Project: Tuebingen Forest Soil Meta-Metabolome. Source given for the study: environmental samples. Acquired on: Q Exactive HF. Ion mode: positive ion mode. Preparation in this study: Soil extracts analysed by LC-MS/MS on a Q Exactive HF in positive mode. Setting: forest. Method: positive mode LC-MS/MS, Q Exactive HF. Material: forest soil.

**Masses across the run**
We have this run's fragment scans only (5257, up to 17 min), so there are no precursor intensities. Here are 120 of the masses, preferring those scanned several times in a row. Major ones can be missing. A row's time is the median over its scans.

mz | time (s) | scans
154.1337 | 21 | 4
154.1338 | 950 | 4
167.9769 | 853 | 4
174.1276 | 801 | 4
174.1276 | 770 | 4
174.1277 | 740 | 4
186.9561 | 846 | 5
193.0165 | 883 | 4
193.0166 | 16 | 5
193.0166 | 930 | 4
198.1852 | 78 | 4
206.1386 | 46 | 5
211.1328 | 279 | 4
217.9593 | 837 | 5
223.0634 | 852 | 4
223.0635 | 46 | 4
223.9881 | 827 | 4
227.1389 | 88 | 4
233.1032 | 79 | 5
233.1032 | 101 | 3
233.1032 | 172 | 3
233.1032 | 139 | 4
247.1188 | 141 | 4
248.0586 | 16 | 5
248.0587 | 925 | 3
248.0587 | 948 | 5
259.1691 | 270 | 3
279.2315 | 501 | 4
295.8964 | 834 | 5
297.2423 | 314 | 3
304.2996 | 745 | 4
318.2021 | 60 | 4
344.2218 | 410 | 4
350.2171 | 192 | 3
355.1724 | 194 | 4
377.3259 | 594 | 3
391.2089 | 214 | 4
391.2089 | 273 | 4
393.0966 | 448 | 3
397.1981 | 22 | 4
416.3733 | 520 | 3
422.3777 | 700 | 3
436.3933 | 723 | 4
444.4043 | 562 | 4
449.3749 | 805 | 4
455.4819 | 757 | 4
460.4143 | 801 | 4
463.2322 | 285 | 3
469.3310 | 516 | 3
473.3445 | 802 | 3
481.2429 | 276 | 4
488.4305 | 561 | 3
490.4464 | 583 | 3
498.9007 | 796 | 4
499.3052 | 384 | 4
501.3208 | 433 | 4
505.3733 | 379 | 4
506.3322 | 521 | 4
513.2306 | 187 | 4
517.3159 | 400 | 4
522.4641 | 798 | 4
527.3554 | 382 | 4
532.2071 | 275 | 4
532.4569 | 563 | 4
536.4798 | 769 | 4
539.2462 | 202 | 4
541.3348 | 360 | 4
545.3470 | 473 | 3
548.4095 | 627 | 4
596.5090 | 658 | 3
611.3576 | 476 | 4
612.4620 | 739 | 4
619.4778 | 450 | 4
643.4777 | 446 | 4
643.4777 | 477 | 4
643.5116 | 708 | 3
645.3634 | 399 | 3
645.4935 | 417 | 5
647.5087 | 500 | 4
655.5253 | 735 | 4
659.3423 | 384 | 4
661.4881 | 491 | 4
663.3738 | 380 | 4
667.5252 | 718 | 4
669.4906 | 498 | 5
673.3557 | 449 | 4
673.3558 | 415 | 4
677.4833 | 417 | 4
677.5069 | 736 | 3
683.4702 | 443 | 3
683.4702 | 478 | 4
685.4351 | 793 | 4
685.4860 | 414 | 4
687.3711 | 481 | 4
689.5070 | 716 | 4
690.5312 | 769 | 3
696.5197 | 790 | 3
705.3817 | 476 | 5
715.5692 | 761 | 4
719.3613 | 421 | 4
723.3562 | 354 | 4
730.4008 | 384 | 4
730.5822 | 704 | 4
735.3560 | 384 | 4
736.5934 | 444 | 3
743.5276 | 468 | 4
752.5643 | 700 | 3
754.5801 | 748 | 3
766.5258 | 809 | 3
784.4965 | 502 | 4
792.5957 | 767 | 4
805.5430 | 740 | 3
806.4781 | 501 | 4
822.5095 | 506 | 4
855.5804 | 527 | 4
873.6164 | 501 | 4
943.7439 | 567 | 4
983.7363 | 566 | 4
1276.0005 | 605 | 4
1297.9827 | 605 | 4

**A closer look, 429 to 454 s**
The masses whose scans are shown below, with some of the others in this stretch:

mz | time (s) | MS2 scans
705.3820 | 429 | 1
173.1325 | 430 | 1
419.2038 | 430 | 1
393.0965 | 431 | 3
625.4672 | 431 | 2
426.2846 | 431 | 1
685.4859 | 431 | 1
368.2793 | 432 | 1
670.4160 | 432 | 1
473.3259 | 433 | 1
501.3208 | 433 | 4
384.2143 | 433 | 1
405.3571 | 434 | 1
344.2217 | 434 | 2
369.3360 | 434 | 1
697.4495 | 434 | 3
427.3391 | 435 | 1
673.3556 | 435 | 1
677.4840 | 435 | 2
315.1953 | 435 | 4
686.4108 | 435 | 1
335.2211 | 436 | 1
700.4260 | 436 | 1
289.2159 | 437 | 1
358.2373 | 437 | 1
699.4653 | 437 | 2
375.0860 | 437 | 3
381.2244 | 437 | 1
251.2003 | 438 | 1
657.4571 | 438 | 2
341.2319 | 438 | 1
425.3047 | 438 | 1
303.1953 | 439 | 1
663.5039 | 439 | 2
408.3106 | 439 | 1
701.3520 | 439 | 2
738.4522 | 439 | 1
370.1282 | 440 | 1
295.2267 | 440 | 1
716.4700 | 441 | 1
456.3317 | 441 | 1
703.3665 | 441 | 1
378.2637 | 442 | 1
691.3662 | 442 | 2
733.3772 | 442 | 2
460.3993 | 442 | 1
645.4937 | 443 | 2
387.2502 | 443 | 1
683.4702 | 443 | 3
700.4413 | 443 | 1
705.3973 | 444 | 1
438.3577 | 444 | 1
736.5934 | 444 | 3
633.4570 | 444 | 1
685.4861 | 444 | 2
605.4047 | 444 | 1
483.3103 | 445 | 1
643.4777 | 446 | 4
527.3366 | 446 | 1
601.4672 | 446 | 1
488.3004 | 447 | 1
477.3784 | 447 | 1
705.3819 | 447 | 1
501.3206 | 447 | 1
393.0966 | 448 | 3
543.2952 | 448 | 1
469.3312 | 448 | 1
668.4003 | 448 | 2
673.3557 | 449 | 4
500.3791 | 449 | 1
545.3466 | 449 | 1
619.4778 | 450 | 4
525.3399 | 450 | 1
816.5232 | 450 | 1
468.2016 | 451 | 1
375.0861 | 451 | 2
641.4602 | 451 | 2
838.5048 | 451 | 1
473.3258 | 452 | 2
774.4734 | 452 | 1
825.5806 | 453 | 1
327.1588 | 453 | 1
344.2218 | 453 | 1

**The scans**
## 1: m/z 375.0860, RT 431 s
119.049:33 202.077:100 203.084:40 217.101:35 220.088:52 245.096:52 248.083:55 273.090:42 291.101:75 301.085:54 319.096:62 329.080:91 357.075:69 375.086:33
Ion C22H15O6+, likely [M+H]+ of C22H14O6; structure open. (p = 0.98).
Annotated peaks: m/z 119.049 C8H7O+ | m/z 202.077 C16H10+• | m/z 220.088 C16H12O+• | m/z 245.096 C18H13O+ (C4H2O5 lost) | m/z 248.083 C17H12O2+• | m/z 273.090 C19H13O2+ (C3H2O4 lost) | m/z 301.085 C20H13O3+ (C2H2O3 lost) | m/z 319.096 C20H15O4+ (C2O2 lost) | m/z 329.080 C21H13O4+ (CH2O2 lost) | m/z 357.075 C22H13O5+ (H2O lost) | m/z 375.086 C22H15O6+ (precursor)

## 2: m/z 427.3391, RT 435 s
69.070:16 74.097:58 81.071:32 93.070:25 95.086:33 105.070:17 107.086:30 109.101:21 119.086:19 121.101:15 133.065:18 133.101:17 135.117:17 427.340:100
Fragments with one fitting formula: 119.086 C9H11+, 109.101 C8H13+, 107.086 C8H11+, 105.070 C8H9+, 95.086 C7H11+, 93.070 C7H9+. Formula: undetermined. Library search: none.

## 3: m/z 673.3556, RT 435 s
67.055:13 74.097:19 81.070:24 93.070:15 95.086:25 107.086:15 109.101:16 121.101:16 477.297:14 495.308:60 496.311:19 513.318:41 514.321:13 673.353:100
Fragments with one fitting formula: 109.101 C8H13+, 107.086 C8H11+, 95.086 C7H11+, 93.070 C7H9+, 81.070 C6H9+, 74.097 C4H12N+. Formula: undetermined. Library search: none.

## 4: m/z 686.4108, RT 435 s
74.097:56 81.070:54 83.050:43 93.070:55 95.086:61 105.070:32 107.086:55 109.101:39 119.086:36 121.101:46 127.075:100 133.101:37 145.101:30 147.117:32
Tentative composition C35H60NO12+. (p = 0.80).
Annotated peaks: m/z 74.097 C4H12N+ | m/z 81.070 C6H9+ | m/z 83.050 C5H7O+ | m/z 93.070 C7H9+ | m/z 95.086 C7H11+ | m/z 105.070 C8H9+ | m/z 107.086 C8H11+ | m/z 109.101 C8H13+ | m/z 119.086 C9H11+ | m/z 127.075 C7H11O2+

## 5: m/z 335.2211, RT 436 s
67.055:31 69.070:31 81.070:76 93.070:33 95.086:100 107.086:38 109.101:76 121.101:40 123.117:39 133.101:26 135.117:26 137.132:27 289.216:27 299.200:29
Ion C20H31O4+, likely [M+H]+ of C20H30O4; structure open. A better scan would help confirm this. (p = 0.89).
Candidates for C20H30O4 [M+H]+, with the chance of each: C=CC1(C)CC(O)C2(CCC3C(C)(C(=O)O)CCCC3(C)C2=O)C1 0.12 | CC1(C(=O)O)CCCC2(C)C3CCC4CC3(CCC12)CC4C(=O)O 0.05 | CC(C)C1=CC23CCC4C(C)(C(=O)O)CCCC4(C)C2CC1OO3 0.04 | CC1C(=O)C23CCC4C(C)(C(=O)O)CCCC4(C)C2(O)CCC1C3 0.03 | Agathic acid, C=C1CCC2C(C)(C(=O)O)CCCC2(C)C1CCC(C)=CC(=O)O 0.03 | not listed 0.73
Annotated peaks: m/z 67.055 C5H7+ | m/z 69.070 C5H9+ | m/z 81.070 C6H9+ | m/z 93.070 C7H9+ | m/z 95.086 C7H11+ | m/z 107.086 C8H11+ | m/z 109.101 C8H13+ | m/z 137.132 C10H17+ (C10H14O4 lost) | m/z 289.216 C19H29O2+ (CH2O2 lost) | m/z 299.200 C20H27O2+ (2 H2O lost)

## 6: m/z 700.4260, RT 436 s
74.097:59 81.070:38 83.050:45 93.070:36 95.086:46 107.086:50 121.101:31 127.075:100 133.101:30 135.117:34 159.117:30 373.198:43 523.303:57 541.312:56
Tentative composition C36H62NO12+. (p = 0.88).
Annotated peaks: m/z 81.070 C6H9+ | m/z 83.050 C5H7O+ | m/z 93.070 C7H9+ | m/z 95.086 C7H11+ | m/z 107.086 C8H11+ | m/z 127.075 C7H11O2+

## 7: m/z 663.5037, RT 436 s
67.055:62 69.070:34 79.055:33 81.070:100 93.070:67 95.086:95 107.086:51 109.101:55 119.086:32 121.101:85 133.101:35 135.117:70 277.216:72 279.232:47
Fragments with one fitting formula: 119.086 C9H11+, 109.101 C8H13+, 107.086 C8H11+, 95.086 C7H11+, 93.070 C7H9+, 81.070 C6H9+, 79.055 C6H7+. Formula: undetermined. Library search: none.

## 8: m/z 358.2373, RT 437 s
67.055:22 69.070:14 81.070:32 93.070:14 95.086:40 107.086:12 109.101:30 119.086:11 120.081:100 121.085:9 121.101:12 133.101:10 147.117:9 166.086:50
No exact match. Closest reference: FA 18:3 amide of phenylalanine ([M+H]+ 426.3003), shifted by -68.0626 (-C5H8). Ion C22H32NO3+, neutral C22H31NO3. The formula is firmer than the structure.
Annotated peaks: m/z 67.055 C5H7+ | m/z 69.070 C5H9+ | m/z 81.070 C6H9+ | m/z 93.070 C7H9+ | m/z 95.086 C7H11+ | m/z 107.086 C8H11+ | m/z 109.101 C8H13+ | m/z 119.086 C9H11+ | m/z 120.081 C8H10N+ | m/z 166.086 C9H12NO2+ (C13H20O lost)

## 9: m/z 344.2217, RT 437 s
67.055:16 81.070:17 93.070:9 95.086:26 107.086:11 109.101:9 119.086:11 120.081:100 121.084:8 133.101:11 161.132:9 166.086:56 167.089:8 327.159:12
Ion C21H30NO3+, likely [M+H]+ of C21H29NO3; structure open. (p = 0.92). Class: Carboxylic acids and derivatives.
Annotated peaks: m/z 67.055 C5H7+ | m/z 81.070 C6H9+ | m/z 93.070 C7H9+ | m/z 95.086 C7H11+ | m/z 107.086 C8H11+ | m/z 109.101 C8H13+ | m/z 119.086 C9H11+ | m/z 120.081 C8H10N+ | m/z 161.132 C12H17+ (C9H13NO3 lost) | m/z 166.086 C9H12NO2+ (C12H18O lost)

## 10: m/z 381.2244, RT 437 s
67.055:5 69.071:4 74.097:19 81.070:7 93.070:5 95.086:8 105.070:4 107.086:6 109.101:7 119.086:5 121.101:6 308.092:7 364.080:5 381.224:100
Ion C19H34NaO6+, likely [M+Na]+ of C19H34O6; structure open. Another ion of the same compound would help confirm this. (p = 0.71).
Annotated peaks: m/z 67.055 C5H7+ | m/z 69.071 C5H9+ | m/z 81.070 C6H9+ | m/z 93.070 C7H9+ | m/z 95.086 C7H11+ | m/z 105.070 C8H9+ | m/z 107.086 C8H11+ | m/z 109.101 C8H13+ | m/z 119.086 C9H11+ | m/z 381.224 C19H34NaO6+ (precursor)

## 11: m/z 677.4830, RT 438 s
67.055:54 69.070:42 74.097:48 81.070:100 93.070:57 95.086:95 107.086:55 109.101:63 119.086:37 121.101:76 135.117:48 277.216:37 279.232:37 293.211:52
Fragments with one fitting formula: 119.086 C9H11+, 109.101 C8H13+, 107.086 C8H11+, 95.086 C7H11+, 93.070 C7H9+, 81.070 C6H9+, 74.097 C4H12N+. Formula: undetermined. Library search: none.

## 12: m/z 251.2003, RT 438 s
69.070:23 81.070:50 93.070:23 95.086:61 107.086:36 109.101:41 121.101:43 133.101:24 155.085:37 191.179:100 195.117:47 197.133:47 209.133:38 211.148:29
Ion C16H27O2+, likely [M+H]+ of C16H26O2; structure open. (p = 0.73).
Candidates for C16H26O2 [M+H]+, with the chance of each: Sclareolide, CC1(C)CCCC2(C)C1CCC1(C)OC(=O)CC12 0.12 | CC1CCC2C(C)(C)CCCC23OC(=O)CC13C 0.07 | CC1CCC2C(C)(C)CCCC23CC(=O)OC13C 0.05 | CC1CC2C(C)(C)CCCC2(C)C2CC(=O)OC12 0.04 | not listed 0.72
Annotated peaks: m/z 69.070 C5H9+ (C11H18O2 lost) | m/z 81.070 C6H9+ (C10H18O2 lost) | m/z 93.070 C7H9+ (C9H18O2 lost) | m/z 95.086 C7H11+ (C9H16O2 lost) | m/z 107.086 C8H11+ (C8H16O2 lost) | m/z 109.101 C8H13+ (C8H14O2 lost) | m/z 191.179 C14H23+ (C2H4O2 lost)

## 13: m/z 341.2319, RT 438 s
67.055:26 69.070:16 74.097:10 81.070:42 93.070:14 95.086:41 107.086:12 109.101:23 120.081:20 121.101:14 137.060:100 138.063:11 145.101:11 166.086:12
Appears at about the same time as scan 10, and the two masses fit one molecule, C19H34O6, as [M+Na]+ there and [M+H-H2O]+ here. From this scan alone: Fragments with one fitting formula: 120.081 C8H10N+, 109.101 C8H13+, 107.086 C8H11+, 95.086 C7H11+, 93.070 C7H9+, 81.070 C6H9+, 69.070 C5H9+. Possible markers: 120.081 (phenylalanine immonium). Formula: undetermined. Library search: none.

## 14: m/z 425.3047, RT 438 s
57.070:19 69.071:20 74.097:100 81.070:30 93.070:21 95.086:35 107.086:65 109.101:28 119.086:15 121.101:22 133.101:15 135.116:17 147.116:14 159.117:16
Tentative composition C28H41O3+. (p = 0.77).
Annotated peaks: m/z 57.070 C4H9+ | m/z 69.071 C5H9+ | m/z 81.070 C6H9+ | m/z 93.070 C7H9+ | m/z 95.086 C7H11+ | m/z 107.086 C8H11+ | m/z 109.101 C8H13+ | m/z 119.086 C9H11+

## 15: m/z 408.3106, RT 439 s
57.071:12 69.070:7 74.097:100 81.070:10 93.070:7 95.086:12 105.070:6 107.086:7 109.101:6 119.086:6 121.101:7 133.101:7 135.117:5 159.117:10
The ion is C24H42NO4+. (p = 1.00).
Annotated peaks: m/z 57.071 C4H9+ | m/z 69.070 C5H9+ | m/z 81.070 C6H9+ | m/z 93.070 C7H9+ | m/z 95.086 C7H11+ | m/z 105.070 C8H9+ | m/z 107.086 C8H11+ | m/z 109.101 C8H13+ | m/z 119.086 C9H11+

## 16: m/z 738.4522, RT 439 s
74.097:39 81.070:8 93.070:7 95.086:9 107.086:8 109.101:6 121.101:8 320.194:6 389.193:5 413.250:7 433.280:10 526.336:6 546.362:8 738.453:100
Fragments with one fitting formula: 109.101 C8H13+, 107.086 C8H11+, 95.086 C7H11+, 93.070 C7H9+, 81.070 C6H9+. Formula: undetermined. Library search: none.

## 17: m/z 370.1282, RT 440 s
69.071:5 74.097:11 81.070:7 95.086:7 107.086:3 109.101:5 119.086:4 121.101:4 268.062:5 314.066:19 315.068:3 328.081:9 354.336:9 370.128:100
Precursor loses C3H6 to 328.081, C4H8 to 314.066. Fragments with one fitting formula: 119.086 C9H11+, 109.101 C8H13+, 107.086 C8H11+, 95.086 C7H11+. Formula: undetermined. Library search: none.

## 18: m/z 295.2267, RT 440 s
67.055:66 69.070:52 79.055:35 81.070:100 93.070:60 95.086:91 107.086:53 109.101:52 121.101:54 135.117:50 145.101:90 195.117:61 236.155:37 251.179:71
The ion is C18H31O3+. (p = 1.00).
Annotated peaks: m/z 67.055 C5H7+ | m/z 69.070 C5H9+ | m/z 79.055 C6H7+ | m/z 81.070 C6H9+ | m/z 93.070 C7H9+ | m/z 95.086 C7H11+ | m/z 107.086 C8H11+ (C10H20O3 lost) | m/z 109.101 C8H13+ (C10H18O3 lost)

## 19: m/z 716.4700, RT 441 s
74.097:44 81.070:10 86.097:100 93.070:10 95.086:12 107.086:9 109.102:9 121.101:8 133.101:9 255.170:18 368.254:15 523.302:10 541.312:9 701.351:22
Fragments with one fitting formula: 109.102 C8H13+, 107.086 C8H11+, 95.086 C7H11+, 93.070 C7H9+, 86.097 C5H12N+. Possible markers: 86.097 (leucine or isoleucine immonium). Formula: undetermined. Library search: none.

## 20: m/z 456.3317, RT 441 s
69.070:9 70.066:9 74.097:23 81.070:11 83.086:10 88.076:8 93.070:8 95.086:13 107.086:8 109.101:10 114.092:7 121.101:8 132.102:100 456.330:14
Tentative composition C25H46NO6+. (p = 0.64).
Annotated peaks: m/z 69.070 C5H9+ | m/z 70.066 C4H8N+ | m/z 74.097 C4H12N+ | m/z 81.070 C6H9+ | m/z 83.086 C6H11+ | m/z 88.076 C4H10NO+ | m/z 93.070 C7H9+ | m/z 95.086 C7H11+ | m/z 107.086 C8H11+ | m/z 109.101 C8H13+ | m/z 114.092 C6H12NO+ | m/z 132.102 C6H14NO2+ | m/z 456.330 C25H46NO6+ (precursor)

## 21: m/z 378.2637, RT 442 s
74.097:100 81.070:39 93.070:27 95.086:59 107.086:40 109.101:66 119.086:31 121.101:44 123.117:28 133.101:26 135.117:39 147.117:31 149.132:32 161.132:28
The ion is C22H36NO4+. (p = 1.00).
Annotated peaks: m/z 74.097 C4H12N+ | m/z 81.070 C6H9+ | m/z 93.070 C7H9+ | m/z 95.086 C7H11+ | m/z 107.086 C8H11+ | m/z 109.101 C8H13+ | m/z 119.086 C9H11+ | m/z 149.132 C11H17+ | m/z 161.132 C12H17+

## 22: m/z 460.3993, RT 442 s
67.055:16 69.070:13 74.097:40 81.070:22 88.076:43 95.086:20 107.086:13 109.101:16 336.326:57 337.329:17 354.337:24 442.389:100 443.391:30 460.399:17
C26H54NO5+ fits the precursor's mass; [M+H]+ of C26H53NO5. Structure not assigned.
Annotated peaks: m/z 67.055 C5H7+ | m/z 69.070 C5H9+ | m/z 74.097 C4H12N+ | m/z 81.070 C6H9+ | m/z 88.076 C4H10NO+ | m/z 95.086 C7H11+ | m/z 107.086 C8H11+ | m/z 109.101 C8H13+ | m/z 354.337 C22H44NO2+ (C4H10O3 lost) | m/z 442.389 C26H52NO4+ (H2O lost) | m/z 460.399 C26H54NO5+ (precursor)

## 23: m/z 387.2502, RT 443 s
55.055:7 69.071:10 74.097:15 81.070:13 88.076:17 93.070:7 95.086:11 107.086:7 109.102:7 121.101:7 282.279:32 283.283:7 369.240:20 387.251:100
Precursor loses H2O to 369.240. Fragments with one fitting formula: 109.102 C8H13+, 107.086 C8H11+, 95.086 C7H11+, 93.070 C7H9+, 88.076 C4H10NO+. Formula: undetermined. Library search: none.

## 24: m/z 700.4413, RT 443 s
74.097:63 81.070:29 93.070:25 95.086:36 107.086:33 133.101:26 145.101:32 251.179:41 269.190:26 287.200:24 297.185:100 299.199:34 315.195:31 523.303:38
Fragments with one fitting formula: 107.086 C8H11+, 95.086 C7H11+, 93.070 C7H9+, 81.070 C6H9+. Formula: undetermined. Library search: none.

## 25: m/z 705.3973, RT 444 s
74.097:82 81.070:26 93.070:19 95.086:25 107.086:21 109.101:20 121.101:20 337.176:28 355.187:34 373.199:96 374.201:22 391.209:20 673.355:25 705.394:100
Fragments with one fitting formula: 109.101 C8H13+, 107.086 C8H11+, 95.086 C7H11+, 93.070 C7H9+, 81.070 C6H9+. Formula: undetermined. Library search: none.

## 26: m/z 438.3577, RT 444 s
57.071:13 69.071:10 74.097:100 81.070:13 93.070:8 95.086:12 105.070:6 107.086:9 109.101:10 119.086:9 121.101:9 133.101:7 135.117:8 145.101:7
Tentative composition C26H48NO4+. (p = 0.63).
Annotated peaks: m/z 57.071 C4H9+ | m/z 69.071 C5H9+ | m/z 74.097 C4H12N+ | m/z 81.070 C6H9+ | m/z 93.070 C7H9+ | m/z 95.086 C7H11+ | m/z 105.070 C8H9+ | m/z 107.086 C8H11+ | m/z 109.101 C8H13+ | m/z 119.086 C9H11+

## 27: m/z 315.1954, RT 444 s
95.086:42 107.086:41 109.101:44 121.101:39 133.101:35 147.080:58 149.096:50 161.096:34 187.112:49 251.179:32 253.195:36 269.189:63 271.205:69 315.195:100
Ion C20H27O3+, likely [M+H]+ of C20H26O3; structure open. (p = 0.71). Class: Prenol lipids.
Annotated peaks: m/z 95.086 C7H11+ | m/z 107.086 C8H11+ | m/z 109.101 C8H13+ | m/z 147.080 C10H11O+ (C10H16O2 lost) | m/z 149.096 C10H13O+ (C10H14O2 lost) | m/z 161.096 C11H13O+ (C9H14O2 lost) | m/z 187.112 C13H15O+ (C7H12O2 lost) | m/z 251.179 C19H23+ (CH2O2 + H2O lost) | m/z 253.195 C19H25+ (CH2O3 lost) | m/z 269.189 C19H25O+ (CH2O2 lost) | m/z 271.205 C19H27O+ (CO2 lost) | m/z 315.195 C20H27O3+ (precursor)

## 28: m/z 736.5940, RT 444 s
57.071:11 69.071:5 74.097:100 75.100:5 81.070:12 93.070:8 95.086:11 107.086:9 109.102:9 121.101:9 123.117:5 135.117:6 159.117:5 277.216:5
Fragments with one fitting formula: 109.102 C8H13+, 107.086 C8H11+, 95.086 C7H11+, 93.070 C7H9+. Formula: undetermined. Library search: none.

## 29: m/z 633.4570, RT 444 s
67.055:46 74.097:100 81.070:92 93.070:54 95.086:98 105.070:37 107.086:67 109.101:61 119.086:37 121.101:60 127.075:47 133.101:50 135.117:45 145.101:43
Fragments with one fitting formula: 127.075 C7H11O2+, 119.086 C9H11+, 109.101 C8H13+, 107.086 C8H11+, 105.070 C8H9+, 95.086 C7H11+, 93.070 C7H9+, 81.070 C6H9+. Formula: undetermined. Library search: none.

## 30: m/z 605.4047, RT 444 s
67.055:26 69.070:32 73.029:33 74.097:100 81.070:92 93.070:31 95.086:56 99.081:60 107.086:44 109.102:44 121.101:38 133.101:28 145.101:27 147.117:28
Ion C35H57O8+, likely [M+H]+ of C35H56O8; structure open. (p = 0.70).
Annotated peaks: m/z 67.055 C5H7+ | m/z 69.070 C5H9+ | m/z 73.029 C3H5O2+ | m/z 81.070 C6H9+ | m/z 93.070 C7H9+ | m/z 95.086 C7H11+ | m/z 99.081 C6H11O+ | m/z 107.086 C8H11+ | m/z 109.102 C8H13+

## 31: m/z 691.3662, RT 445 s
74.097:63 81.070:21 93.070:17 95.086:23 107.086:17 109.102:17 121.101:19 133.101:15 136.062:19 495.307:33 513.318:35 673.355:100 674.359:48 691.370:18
Tentative composition C35H56NaO12+. (p = 0.54).
Annotated peaks: m/z 81.070 C6H9+ | m/z 93.070 C7H9+ | m/z 95.086 C7H11+ | m/z 107.086 C8H11+ | m/z 109.102 C8H13+ | m/z 495.307 C29H44NaO5+ (C6H12O7 lost) | m/z 513.318 C29H46NaO6+ (C6H10O6 lost) | m/z 673.355 C35H54NaO11+ (H2O lost) | m/z 691.370 C35H56NaO12+ (precursor)

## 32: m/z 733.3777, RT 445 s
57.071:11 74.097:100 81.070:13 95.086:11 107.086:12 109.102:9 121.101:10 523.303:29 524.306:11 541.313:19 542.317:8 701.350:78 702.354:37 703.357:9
Fragments with one fitting formula: 109.102 C8H13+, 107.086 C8H11+, 95.086 C7H11+. Formula: undetermined. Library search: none.

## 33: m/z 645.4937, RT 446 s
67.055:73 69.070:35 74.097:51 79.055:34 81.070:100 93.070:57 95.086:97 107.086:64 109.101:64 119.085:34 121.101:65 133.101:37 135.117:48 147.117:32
Fragments with one fitting formula: 119.085 C9H11+, 109.101 C8H13+, 107.086 C8H11+, 95.086 C7H11+, 93.070 C7H9+, 81.070 C6H9+, 79.055 C6H7+. Formula: undetermined. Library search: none.

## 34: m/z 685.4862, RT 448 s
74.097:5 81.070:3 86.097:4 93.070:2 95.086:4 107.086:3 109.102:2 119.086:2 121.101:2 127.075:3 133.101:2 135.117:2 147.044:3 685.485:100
Fragments with one fitting formula: 127.075 C7H11O2+, 119.086 C9H11+, 109.102 C8H13+, 107.086 C8H11+, 95.086 C7H11+, 93.070 C7H9+, 86.097 C5H12N+, 81.070 C6H9+. Possible markers: 86.097 (leucine or isoleucine immonium). Formula: undetermined. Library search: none.

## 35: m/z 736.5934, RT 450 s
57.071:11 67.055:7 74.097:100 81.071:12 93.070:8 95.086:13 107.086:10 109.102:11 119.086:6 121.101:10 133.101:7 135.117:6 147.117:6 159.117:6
Fragments with one fitting formula: 119.086 C9H11+, 109.102 C8H13+, 107.086 C8H11+, 95.086 C7H11+, 93.070 C7H9+. Formula: undetermined. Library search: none.

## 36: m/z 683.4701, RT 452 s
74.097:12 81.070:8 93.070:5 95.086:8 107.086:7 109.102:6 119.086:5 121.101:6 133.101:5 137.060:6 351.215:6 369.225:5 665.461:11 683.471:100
Precursor loses H2O to 665.461. Fragments with one fitting formula: 137.060 C8H9O2+, 119.086 C9H11+, 109.102 C8H13+, 107.086 C8H11+, 95.086 C7H11+, 93.070 C7H9+. Formula: undetermined. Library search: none.

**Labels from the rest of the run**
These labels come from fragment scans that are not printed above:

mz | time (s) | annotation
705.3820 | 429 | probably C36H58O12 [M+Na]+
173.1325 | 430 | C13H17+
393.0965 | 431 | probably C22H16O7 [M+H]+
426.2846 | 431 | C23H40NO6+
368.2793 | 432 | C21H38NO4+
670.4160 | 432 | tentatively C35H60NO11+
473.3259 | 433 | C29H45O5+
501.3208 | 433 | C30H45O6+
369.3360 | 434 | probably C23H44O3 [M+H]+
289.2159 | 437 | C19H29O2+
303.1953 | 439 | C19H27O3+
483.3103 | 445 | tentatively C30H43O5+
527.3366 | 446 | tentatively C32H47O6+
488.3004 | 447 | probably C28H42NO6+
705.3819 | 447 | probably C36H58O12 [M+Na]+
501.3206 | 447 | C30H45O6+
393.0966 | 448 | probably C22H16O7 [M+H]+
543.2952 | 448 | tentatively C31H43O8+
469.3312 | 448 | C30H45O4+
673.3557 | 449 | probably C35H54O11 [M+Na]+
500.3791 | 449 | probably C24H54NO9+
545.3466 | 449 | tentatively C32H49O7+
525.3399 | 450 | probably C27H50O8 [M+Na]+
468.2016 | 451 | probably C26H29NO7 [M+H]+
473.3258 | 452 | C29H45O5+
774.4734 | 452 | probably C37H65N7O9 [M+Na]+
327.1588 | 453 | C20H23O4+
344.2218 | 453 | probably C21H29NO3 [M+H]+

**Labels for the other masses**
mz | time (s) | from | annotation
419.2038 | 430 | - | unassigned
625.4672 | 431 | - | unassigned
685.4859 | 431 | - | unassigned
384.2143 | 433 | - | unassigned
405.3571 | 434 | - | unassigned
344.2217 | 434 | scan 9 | probably C21H29NO3 [M+H]+
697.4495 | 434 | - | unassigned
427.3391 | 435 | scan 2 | unassigned
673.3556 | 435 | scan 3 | unassigned
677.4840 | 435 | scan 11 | unassigned
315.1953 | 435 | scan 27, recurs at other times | probably C20H26O3 [M+H]+ (perhaps background, or a peak's tail)
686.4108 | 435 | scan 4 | tentatively C35H60NO12+
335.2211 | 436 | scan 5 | probably C20H30O4 [M+H]+
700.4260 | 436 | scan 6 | tentatively C36H62NO12+
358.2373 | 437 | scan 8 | probably C22H31NO3 [M+H]+
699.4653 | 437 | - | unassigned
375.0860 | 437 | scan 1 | probably C22H14O6 [M+H]+
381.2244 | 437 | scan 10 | probably C19H34O6 [M+Na]+
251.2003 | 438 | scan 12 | probably C16H26O2 [M+H]+
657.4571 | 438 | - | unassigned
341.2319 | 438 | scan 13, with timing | probably [M+H-H2O]+ of the molecule that gives 381.2244 (C19H34O6)
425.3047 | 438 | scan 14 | tentatively C28H41O3+
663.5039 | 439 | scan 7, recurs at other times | unassigned (perhaps background, or a peak's tail)
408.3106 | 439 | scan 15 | C24H42NO4+
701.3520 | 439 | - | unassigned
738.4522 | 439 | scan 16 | unassigned
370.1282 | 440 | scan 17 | unassigned
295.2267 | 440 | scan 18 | C18H31O3+
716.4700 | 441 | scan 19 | unassigned
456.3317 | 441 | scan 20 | tentatively C25H46NO6+
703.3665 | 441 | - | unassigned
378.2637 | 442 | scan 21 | C22H36NO4+
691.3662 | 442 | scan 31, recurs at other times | tentatively C35H56NaO12+ (perhaps background, or a peak's tail)
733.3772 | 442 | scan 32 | unassigned
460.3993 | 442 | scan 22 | probably C26H53NO5 [M+H]+
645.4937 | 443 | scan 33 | unassigned
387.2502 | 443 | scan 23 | unassigned
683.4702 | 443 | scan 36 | unassigned
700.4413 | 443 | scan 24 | unassigned
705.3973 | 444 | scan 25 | unassigned
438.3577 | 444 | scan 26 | tentatively C26H48NO4+
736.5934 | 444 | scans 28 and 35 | unassigned
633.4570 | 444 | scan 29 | unassigned
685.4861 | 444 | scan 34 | unassigned
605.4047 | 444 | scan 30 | probably C35H56O8 [M+H]+
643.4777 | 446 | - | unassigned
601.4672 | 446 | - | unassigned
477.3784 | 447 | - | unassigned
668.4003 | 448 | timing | probably [M+NH4]+ of the molecule that gives 673.3557 (C35H54O11)
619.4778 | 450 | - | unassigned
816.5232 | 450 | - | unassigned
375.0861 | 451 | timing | probably [M+H-H2O]+ of the molecule that gives 393.0966 (C22H16O7)
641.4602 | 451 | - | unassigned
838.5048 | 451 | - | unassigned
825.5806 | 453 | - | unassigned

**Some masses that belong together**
- At 437 s, 2 masses probably come from one molecule, C19H34O6: 381.2244 [M+Na]+ and 341.2319 [M+H-H2O]+.
- At 448 s, 2 masses probably come from one molecule, C22H16O7: 393.0966 [M+H]+ and 375.0861 [M+H-H2O]+.
- At 449 s, 2 masses probably come from one molecule, C35H54O11: 673.3557 [M+Na]+ and 668.4003 [M+NH4]+.